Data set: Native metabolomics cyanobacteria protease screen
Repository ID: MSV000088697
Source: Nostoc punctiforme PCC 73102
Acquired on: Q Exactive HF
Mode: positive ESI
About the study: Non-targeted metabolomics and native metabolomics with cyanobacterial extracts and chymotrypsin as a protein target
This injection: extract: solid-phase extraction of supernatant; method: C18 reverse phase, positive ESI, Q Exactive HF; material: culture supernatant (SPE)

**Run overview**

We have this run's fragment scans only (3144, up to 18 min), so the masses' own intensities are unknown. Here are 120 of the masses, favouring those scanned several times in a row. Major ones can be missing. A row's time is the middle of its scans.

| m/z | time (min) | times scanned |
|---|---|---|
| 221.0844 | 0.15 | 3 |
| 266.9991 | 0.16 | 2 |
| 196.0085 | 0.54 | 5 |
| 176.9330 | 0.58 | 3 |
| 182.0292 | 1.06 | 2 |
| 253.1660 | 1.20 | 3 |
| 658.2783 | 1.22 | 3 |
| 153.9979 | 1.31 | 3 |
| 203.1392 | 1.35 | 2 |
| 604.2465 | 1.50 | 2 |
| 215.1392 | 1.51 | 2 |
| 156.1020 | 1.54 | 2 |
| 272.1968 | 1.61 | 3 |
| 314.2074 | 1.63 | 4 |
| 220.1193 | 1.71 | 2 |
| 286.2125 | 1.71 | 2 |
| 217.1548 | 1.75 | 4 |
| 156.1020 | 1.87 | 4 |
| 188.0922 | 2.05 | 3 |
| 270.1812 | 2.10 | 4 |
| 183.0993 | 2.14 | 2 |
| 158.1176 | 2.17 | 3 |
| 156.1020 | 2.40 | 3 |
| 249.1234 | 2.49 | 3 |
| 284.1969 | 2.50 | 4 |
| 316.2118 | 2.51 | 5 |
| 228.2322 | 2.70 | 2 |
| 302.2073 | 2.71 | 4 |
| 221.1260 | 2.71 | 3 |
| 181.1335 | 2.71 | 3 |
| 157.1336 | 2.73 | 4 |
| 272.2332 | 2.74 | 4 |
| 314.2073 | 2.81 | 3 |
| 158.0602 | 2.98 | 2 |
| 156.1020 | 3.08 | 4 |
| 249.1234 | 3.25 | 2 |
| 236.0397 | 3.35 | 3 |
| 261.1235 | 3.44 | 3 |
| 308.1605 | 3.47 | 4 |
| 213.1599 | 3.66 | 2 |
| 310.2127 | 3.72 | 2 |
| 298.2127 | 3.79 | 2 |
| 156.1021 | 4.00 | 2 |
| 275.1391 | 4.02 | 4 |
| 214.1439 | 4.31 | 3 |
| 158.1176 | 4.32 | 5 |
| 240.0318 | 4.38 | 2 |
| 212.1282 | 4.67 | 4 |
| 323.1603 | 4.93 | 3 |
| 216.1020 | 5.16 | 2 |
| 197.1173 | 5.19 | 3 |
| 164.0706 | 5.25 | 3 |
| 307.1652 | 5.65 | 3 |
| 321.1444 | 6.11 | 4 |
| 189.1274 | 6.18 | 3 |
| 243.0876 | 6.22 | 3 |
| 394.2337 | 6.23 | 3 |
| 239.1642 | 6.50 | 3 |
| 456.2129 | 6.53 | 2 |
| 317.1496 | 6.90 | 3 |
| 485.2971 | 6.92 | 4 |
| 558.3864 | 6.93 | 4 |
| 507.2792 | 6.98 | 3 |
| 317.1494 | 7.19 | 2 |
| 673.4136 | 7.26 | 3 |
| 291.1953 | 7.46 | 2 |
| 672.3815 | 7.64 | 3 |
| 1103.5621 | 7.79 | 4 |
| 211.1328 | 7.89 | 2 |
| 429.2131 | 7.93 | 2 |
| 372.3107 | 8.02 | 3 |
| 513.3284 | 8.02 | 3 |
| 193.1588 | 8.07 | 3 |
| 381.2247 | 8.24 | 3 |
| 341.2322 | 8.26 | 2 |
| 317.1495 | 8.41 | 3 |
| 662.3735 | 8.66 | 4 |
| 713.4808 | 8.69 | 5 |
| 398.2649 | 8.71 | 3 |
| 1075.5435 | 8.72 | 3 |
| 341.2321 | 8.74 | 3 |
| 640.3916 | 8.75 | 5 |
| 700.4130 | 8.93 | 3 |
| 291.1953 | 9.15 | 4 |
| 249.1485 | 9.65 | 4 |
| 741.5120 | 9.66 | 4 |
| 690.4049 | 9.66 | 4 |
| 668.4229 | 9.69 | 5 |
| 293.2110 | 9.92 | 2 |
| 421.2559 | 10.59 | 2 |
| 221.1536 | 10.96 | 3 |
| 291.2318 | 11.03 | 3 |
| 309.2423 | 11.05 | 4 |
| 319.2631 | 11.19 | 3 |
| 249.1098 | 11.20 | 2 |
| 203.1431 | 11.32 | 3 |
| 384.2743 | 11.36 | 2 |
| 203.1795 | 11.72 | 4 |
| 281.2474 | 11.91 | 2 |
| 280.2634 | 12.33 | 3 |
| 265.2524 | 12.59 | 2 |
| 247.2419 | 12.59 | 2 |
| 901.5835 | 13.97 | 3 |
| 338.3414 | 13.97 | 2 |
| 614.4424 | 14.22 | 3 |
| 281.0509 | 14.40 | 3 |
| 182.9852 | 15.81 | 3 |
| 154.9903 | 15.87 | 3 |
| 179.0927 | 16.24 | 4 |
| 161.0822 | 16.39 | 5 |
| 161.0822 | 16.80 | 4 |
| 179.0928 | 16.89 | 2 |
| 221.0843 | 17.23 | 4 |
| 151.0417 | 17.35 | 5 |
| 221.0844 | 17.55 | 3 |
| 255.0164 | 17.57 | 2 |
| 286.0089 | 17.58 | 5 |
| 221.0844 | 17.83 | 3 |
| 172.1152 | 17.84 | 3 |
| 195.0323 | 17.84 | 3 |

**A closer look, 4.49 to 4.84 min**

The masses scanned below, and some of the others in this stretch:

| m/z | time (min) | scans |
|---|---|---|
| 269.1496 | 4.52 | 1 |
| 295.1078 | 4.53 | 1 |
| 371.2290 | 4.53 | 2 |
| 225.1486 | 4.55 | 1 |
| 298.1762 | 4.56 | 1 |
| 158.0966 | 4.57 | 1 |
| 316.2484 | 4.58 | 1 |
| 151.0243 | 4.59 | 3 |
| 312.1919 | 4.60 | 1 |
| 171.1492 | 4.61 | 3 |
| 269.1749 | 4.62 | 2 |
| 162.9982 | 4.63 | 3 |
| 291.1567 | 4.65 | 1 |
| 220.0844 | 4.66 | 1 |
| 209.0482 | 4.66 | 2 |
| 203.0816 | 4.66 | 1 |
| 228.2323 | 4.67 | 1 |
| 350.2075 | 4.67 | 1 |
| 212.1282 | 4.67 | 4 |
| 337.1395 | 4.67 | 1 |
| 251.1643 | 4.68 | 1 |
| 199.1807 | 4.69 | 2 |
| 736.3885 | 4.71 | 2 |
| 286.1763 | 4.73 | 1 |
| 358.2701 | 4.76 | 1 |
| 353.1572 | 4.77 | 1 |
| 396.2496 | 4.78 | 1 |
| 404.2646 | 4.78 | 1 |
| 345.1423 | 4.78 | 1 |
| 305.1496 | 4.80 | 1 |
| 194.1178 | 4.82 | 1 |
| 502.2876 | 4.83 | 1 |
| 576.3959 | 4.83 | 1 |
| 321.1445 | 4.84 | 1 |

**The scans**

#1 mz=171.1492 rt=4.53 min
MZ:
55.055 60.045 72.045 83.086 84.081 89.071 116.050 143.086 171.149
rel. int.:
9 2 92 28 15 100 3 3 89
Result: Ion C9H19N2O+, likely [M+H]+ of C9H18N2O; structure open. Estimated probability 0.90.
Candidates for C9H18N2O [M+H]+, with the chance of each:
- 28% 3-Cyclohexyl-1,1-dimethylurea, CN(C)C(=O)NC1CCCCC1
- 72% other
Peak assignments:
- 55.055 = C4H7+
- 72.045 = C3H6NO+ (C6H13N lost)
- 83.086 = C6H11+ (C3H8N2O lost)
- 84.081 = C5H10N+ (C4H9NO lost)
- 89.071 = C3H9N2O+ (C6H10 lost)
- 171.149 = C9H19N2O+ precursor

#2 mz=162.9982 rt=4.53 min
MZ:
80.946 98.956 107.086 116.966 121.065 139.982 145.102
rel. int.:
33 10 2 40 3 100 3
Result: Reads as inorganic or metal-containing ion. Estimated probability 0.80.

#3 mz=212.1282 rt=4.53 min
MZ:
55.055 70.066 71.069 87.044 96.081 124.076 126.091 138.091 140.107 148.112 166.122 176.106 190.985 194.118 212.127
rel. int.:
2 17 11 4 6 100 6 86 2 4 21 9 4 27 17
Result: Composition C11H18NO3+; not identified further. Estimated probability 1.00.
Peak assignments:
- 70.066 = C4H8N+
- 87.044 = C4H7O2+
- 96.081 = C6H10N+
- 124.076 = C7H10NO+ (C4H8O2 lost)
- 126.091 = C7H12NO+ (C4H6O2 lost)
- 138.091 = C8H12NO+ (C3H6O2 lost)
- 166.122 = C10H16NO+ (CH2O2 lost)
- 194.118 = C11H16NO2+ (H2O lost)
- 212.127 = C11H18NO3+ precursor

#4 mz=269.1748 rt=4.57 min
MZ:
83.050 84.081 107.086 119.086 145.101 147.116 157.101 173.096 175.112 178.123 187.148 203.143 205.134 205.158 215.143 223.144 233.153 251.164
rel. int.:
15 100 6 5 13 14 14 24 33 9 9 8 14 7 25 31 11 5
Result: Precursor loses 2 H2O to 233.153, 3 H2O to 215.143. Small ions: 119.086 C9H11+, 107.086 C8H11+, 84.081 C5H10N+, 83.050 C5H7O+. Formula: undetermined. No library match.

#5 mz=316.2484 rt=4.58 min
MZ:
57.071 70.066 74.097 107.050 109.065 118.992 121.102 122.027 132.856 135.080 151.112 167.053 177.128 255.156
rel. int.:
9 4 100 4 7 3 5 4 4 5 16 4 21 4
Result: Tentative composition C17H34NO4+. Estimated probability 0.82.
Peak assignments:
- 57.071 = C4H9+
- 70.066 = C4H8N+
- 74.097 = C4H12N+
- 107.050 = C7H7O+
- 109.065 = C7H9O+
- 121.102 = C9H13+
- 135.080 = C9H11O+
- 151.112 = C10H15O+

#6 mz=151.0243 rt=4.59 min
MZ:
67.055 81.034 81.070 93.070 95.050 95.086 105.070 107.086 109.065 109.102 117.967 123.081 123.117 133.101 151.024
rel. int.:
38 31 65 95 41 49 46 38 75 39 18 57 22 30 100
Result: Tentative composition C4H7O6+. Possibly formed in the source. Some main peaks are unassigned, so the spectrum may be mixed.

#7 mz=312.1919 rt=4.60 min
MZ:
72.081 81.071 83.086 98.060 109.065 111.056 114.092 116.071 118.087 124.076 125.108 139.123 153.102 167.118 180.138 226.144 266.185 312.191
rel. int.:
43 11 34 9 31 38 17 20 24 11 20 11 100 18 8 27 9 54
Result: Ion C15H26N3O4+, likely [M+H]+ of C15H25N3O4; structure open. Estimated probability 0.80.
Candidates for C15H25N3O4 [M+H]+, with the chance of each:
- 22% CCNC(=O)N1C(CC(=O)OCC)C(=O)NC2CCCCC21
- 78% other
Peak assignments:
- 72.081 = C4H10N+
- 81.071 = C6H9+
- 83.086 = C6H11+
- 98.060 = C5H8NO+
- 109.065 = C7H9O+
- 111.056 = C5H7N2O+
- 114.092 = C6H12NO+
- 116.071 = C5H10NO2+
- 118.087 = C5H12NO2+
- 124.076 = C7H10NO+
- 125.108 = C7H13N2+
- 139.123 = C8H15N2+
- 153.102 = C8H13N2O+
- 167.118 = C9H15N2O+
- 180.138 = C11H18NO+
- 226.144 = C12H20NO3+ (C3H6N2O lost)
- 312.191 = C15H26N3O4+ precursor

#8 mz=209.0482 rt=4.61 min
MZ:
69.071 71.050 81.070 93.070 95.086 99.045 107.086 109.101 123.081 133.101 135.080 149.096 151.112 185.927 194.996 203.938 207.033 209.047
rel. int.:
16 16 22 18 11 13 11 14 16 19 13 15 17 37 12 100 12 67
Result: Reads as inorganic or metal-containing ion. This scan alone may not settle the call. Estimated probability 0.78.

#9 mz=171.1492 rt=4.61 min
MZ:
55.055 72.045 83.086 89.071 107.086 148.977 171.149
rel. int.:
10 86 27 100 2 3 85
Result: Ion C9H19N2O+, likely [M+H]+ of C9H18N2O; structure open. Estimated probability 0.90.
Candidates for C9H18N2O [M+H]+, with the chance of each:
- 28% 3-Cyclohexyl-1,1-dimethylurea, CN(C)C(=O)NC1CCCCC1
- 72% other
Peak assignments:
- 55.055 = C4H7+
- 72.045 = C3H6NO+ (C6H13N lost)
- 83.086 = C6H11+ (C3H8N2O lost)
- 89.071 = C3H9N2O+ (C6H10 lost)
- 171.149 = C9H19N2O+ precursor

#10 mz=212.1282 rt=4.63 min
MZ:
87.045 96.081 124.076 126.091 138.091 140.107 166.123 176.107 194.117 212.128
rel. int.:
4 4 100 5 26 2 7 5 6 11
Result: Composition C11H18NO3+; not identified further. Estimated probability 1.00.
Peak assignments:
- 96.081 = C6H10N+
- 124.076 = C7H10NO+ (C4H8O2 lost)
- 126.091 = C7H12NO+ (C4H6O2 lost)
- 138.091 = C8H12NO+ (C3H6O2 lost)
- 166.123 = C10H16NO+ (CH2O2 lost)
- 176.107 = C11H14NO+ (2 H2O lost)
- 194.117 = C11H16NO2+ (H2O lost)
- 212.128 = C11H18NO3+ precursor

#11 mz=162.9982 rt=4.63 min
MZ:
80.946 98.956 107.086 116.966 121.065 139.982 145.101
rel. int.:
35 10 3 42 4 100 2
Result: Reads as inorganic or metal-containing ion. Estimated probability 0.80.

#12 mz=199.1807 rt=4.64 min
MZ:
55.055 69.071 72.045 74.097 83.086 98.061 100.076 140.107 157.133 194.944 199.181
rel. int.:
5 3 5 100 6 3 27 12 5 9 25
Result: Ion C11H23N2O+, likely [M+H]+ of C11H22N2O; structure open. Estimated probability 0.94.
Candidates for C11H22N2O [M+H]+, with the chance of each:
- 20% 3-cyclohexyl-1,1-diethylurea, CCN(CC)C(=O)NC1CCCCC1
- 80% other
Peak assignments:
- 55.055 = C4H7+
- 72.045 = C3H6NO+
- 74.097 = C4H12N+
- 83.086 = C6H11+
- 100.076 = C5H10NO+ (C6H13N lost)
- 140.107 = C8H14NO+ (C3H9N lost)
- 157.133 = C8H17N2O+ (C3H6 lost)
- 199.181 = C11H23N2O+ precursor

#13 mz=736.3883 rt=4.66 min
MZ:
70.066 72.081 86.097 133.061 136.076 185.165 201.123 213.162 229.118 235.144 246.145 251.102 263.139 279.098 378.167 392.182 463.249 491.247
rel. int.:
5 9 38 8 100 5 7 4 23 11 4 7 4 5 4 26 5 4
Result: Small ions: 136.076 C8H10NO+, 86.097 C5H12N+, 72.081 C4H10N+. Formula: undetermined. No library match.

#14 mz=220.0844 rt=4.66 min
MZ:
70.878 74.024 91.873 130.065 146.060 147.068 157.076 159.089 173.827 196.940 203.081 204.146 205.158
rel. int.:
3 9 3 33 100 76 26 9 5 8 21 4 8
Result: Small ions: 146.060 C9H8NO+, 130.065 C9H8N+. Formula: undetermined. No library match.

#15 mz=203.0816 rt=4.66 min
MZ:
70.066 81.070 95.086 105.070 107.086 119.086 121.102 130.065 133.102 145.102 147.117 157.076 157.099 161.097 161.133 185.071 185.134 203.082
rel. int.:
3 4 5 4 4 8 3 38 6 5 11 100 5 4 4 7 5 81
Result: Composition C11H11N2O2+; not identified further. Estimated probability 1.00.
Peak assignments:
- 105.070 = C8H9+ (C3H2N2O2 lost)
- 107.086 = C8H11+ (C3N2O2 lost)
- 119.086 = C9H11+ (C2N2O2 lost)
- 130.065 = C9H8N+ (C2H3NO2 lost)
- 157.076 = C10H9N2+ (CH2O2 lost)
- 185.071 = C11H9N2O+ (H2O lost)
- 203.082 = C11H11N2O2+ precursor

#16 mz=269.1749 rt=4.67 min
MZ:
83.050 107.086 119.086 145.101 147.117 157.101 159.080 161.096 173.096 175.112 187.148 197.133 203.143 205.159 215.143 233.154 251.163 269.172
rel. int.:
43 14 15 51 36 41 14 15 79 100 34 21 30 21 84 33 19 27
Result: Composition C15H25O4+; not identified further. Estimated probability 1.00.
Peak assignments:
- 83.050 = C5H7O+
- 107.086 = C8H11+
- 119.086 = C9H11+
- 145.101 = C11H13+
- 147.117 = C11H15+
- 157.101 = C12H13+
- 173.096 = C12H13O+
- 175.112 = C12H15O+
- 187.148 = C14H19+
- 197.133 = C15H17+
- 203.143 = C14H19O+
- 205.159 = C14H21O+ (CH2O2 + H2O lost)
- 215.143 = C15H19O+ (3 H2O lost)
- 233.154 = C15H21O2+ (2 H2O lost)
- 269.172 = C15H25O4+ precursor

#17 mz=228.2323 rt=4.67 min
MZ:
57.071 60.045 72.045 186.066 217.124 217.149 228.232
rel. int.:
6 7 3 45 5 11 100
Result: Small ions: 72.045 C3H6NO+, 60.045 C2H6NO+. Formula: undetermined. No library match.

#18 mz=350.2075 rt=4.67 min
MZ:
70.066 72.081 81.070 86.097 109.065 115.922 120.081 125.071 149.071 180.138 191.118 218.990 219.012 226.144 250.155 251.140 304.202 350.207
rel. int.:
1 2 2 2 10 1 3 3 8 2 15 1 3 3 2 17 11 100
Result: Composition C18H28N3O4+; not identified further. Estimated probability 0.97.
Peak assignments:
- 70.066 = C4H8N+
- 72.081 = C4H10N+
- 81.070 = C6H9+
- 86.097 = C5H12N+
- 109.065 = C7H9O+
- 120.081 = C8H10N+
- 125.071 = C6H9N2O+
- 149.071 = C8H9N2O+
- 180.138 = C11H18NO+
- 191.118 = C11H15N2O+
- 226.144 = C12H20NO3+
- 250.155 = C13H20N3O2+
- 251.140 = C13H19N2O3+ (C5H9NO lost)
- 350.207 = C18H28N3O4+ precursor

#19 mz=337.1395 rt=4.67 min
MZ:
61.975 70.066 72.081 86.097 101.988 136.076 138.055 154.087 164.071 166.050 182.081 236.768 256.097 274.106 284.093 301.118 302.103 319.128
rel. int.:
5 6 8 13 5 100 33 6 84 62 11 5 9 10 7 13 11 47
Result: Composition C16H21N2O6+; not identified further. Estimated probability 0.98.
Peak assignments:
- 70.066 = C4H8N+
- 72.081 = C4H10N+
- 86.097 = C5H12N+
- 136.076 = C8H10NO+
- 138.055 = C7H8NO2+
- 154.087 = C8H12NO2+
- 164.071 = C9H10NO2+
- 166.050 = C8H8NO3+
- 182.081 = C9H12NO3+
- 256.097 = C15H14NO3+
- 284.093 = C16H14NO4+ (2 H2O + NH3 lost)
- 302.103 = C16H16NO5+ (H2O + NH3 lost)

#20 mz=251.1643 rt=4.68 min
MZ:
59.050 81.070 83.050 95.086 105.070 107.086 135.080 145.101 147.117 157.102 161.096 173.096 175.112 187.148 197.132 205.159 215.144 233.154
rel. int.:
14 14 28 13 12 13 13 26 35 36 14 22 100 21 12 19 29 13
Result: Composition C15H23O3+; not identified further. Estimated probability 1.00.
Peak assignments:
- 59.050 = C3H7O+
- 81.070 = C6H9+
- 83.050 = C5H7O+
- 95.086 = C7H11+
- 105.070 = C8H9+
- 107.086 = C8H11+
- 135.080 = C9H11O+
- 145.101 = C11H13+
- 147.117 = C11H15+
- 157.102 = C12H13+
- 161.096 = C11H13O+ (C4H10O2 lost)
- 173.096 = C12H13O+
- 175.112 = C12H15O+ (C3H8O2 lost)
- 187.148 = C14H19+ (CH2O2 + H2O lost)
- 197.132 = C15H17+ (3 H2O lost)
- 205.159 = C14H21O+ (CH2O2 lost)
- 215.144 = C15H19O+ (2 H2O lost)
- 233.154 = C15H21O2+ (H2O lost)

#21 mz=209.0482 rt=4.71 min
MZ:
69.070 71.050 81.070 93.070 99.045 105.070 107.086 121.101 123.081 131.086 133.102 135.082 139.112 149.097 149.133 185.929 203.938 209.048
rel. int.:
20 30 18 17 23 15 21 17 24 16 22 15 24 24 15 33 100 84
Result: Reads as inorganic or metal-containing ion. This scan alone may not settle the call. Estimated probability 0.78.

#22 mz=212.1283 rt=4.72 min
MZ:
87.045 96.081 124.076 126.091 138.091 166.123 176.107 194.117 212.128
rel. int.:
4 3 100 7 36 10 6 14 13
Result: Composition C11H18NO3+; not identified further. Estimated probability 1.00.
Peak assignments:
- 124.076 = C7H10NO+ (C4H8O2 lost)
- 126.091 = C7H12NO+ (C4H6O2 lost)
- 138.091 = C8H12NO+ (C3H6O2 lost)
- 166.123 = C10H16NO+ (CH2O2 lost)
- 176.107 = C11H14NO+ (2 H2O lost)
- 194.117 = C11H16NO2+ (H2O lost)
- 212.128 = C11H18NO3+ precursor

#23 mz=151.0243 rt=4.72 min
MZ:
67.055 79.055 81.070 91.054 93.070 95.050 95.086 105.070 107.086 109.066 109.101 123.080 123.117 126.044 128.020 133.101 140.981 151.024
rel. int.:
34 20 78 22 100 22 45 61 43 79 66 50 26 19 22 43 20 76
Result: Formula: undetermined. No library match.

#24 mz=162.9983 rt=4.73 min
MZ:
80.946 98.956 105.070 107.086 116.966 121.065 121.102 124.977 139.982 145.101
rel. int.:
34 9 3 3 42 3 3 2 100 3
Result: Reads as inorganic or metal-containing ion. Estimated probability 0.80.

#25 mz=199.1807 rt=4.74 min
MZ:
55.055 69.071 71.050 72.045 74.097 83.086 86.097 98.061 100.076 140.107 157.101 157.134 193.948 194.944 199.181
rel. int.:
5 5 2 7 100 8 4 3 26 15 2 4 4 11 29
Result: Ion C11H23N2O+, likely [M+H]+ of C11H22N2O; structure open. Estimated probability 0.93.
Candidates for C11H22N2O [M+H]+, with the chance of each:
- 20% 3-cyclohexyl-1,1-diethylurea, CCN(CC)C(=O)NC1CCCCC1
- 80% other
Peak assignments:
- 55.055 = C4H7+
- 69.071 = C5H9+
- 72.045 = C3H6NO+
- 74.097 = C4H12N+
- 83.086 = C6H11+
- 100.076 = C5H10NO+ (C6H13N lost)
- 140.107 = C8H14NO+ (C3H9N lost)
- 157.134 = C8H17N2O+ (C3H6 lost)
- 199.181 = C11H23N2O+ precursor

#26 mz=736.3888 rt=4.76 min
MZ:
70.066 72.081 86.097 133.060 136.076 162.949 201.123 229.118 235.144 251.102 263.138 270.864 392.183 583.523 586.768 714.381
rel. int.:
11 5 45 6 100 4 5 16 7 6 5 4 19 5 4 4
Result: Small ions: 136.076 C8H10NO+, 86.097 C5H12N+. Formula: undetermined. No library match.

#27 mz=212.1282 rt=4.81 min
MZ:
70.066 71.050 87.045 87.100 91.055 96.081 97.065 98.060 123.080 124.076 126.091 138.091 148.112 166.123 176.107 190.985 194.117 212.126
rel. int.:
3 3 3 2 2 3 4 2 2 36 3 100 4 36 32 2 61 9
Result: Composition C11H18NO3+; not identified further. Estimated probability 1.00.
Peak assignments:
- 97.065 = C6H9O+
- 124.076 = C7H10NO+ (C4H8O2 lost)
- 138.091 = C8H12NO+ (C3H6O2 lost)
- 166.123 = C10H16NO+ (CH2O2 lost)
- 176.107 = C11H14NO+ (2 H2O lost)
- 194.117 = C11H16NO2+ (H2O lost)
- 212.126 = C11H18NO3+ precursor

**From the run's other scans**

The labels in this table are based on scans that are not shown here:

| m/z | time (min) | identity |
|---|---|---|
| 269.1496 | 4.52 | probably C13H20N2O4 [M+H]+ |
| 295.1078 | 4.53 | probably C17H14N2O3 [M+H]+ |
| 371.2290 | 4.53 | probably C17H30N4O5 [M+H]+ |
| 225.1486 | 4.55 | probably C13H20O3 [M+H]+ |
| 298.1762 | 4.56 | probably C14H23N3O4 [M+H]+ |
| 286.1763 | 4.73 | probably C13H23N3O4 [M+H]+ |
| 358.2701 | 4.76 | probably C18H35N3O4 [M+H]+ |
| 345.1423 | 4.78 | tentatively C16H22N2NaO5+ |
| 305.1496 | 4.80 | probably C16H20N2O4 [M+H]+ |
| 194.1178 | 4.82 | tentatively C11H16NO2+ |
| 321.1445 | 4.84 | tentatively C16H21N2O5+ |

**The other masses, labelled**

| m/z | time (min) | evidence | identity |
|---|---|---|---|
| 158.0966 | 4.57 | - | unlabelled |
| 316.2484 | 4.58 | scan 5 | tentatively C17H34NO4+ |
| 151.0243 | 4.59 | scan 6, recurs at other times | tentatively C4H7O6+ (the spectrum may be mixed) (perhaps background, or a peak's tail) |
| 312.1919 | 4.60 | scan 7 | probably C15H25N3O4 [M+H]+ |
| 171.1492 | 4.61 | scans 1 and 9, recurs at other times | probably C9H18N2O [M+H]+ (perhaps background, or a peak's tail) |
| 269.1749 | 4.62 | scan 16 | C15H25O4+ |
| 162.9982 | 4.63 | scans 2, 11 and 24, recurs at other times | probably an inorganic or metal-containing ion (perhaps background, or a peak's tail) |
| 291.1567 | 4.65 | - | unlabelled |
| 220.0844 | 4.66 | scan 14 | unlabelled |
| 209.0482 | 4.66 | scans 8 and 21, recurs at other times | probably an inorganic or metal-containing ion (perhaps background, or a peak's tail) |
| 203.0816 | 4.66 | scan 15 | C11H11N2O2+ |
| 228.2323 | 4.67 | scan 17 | unlabelled |
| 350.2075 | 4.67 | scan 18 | C18H28N3O4+ |
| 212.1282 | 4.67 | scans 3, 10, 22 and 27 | C11H18NO3+ |
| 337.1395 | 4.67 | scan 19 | C16H21N2O6+ |
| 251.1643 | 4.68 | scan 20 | C15H23O3+ |
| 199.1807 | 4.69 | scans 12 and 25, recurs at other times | probably C11H22N2O [M+H]+ (perhaps background, or a peak's tail) |
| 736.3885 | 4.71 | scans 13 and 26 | unlabelled |
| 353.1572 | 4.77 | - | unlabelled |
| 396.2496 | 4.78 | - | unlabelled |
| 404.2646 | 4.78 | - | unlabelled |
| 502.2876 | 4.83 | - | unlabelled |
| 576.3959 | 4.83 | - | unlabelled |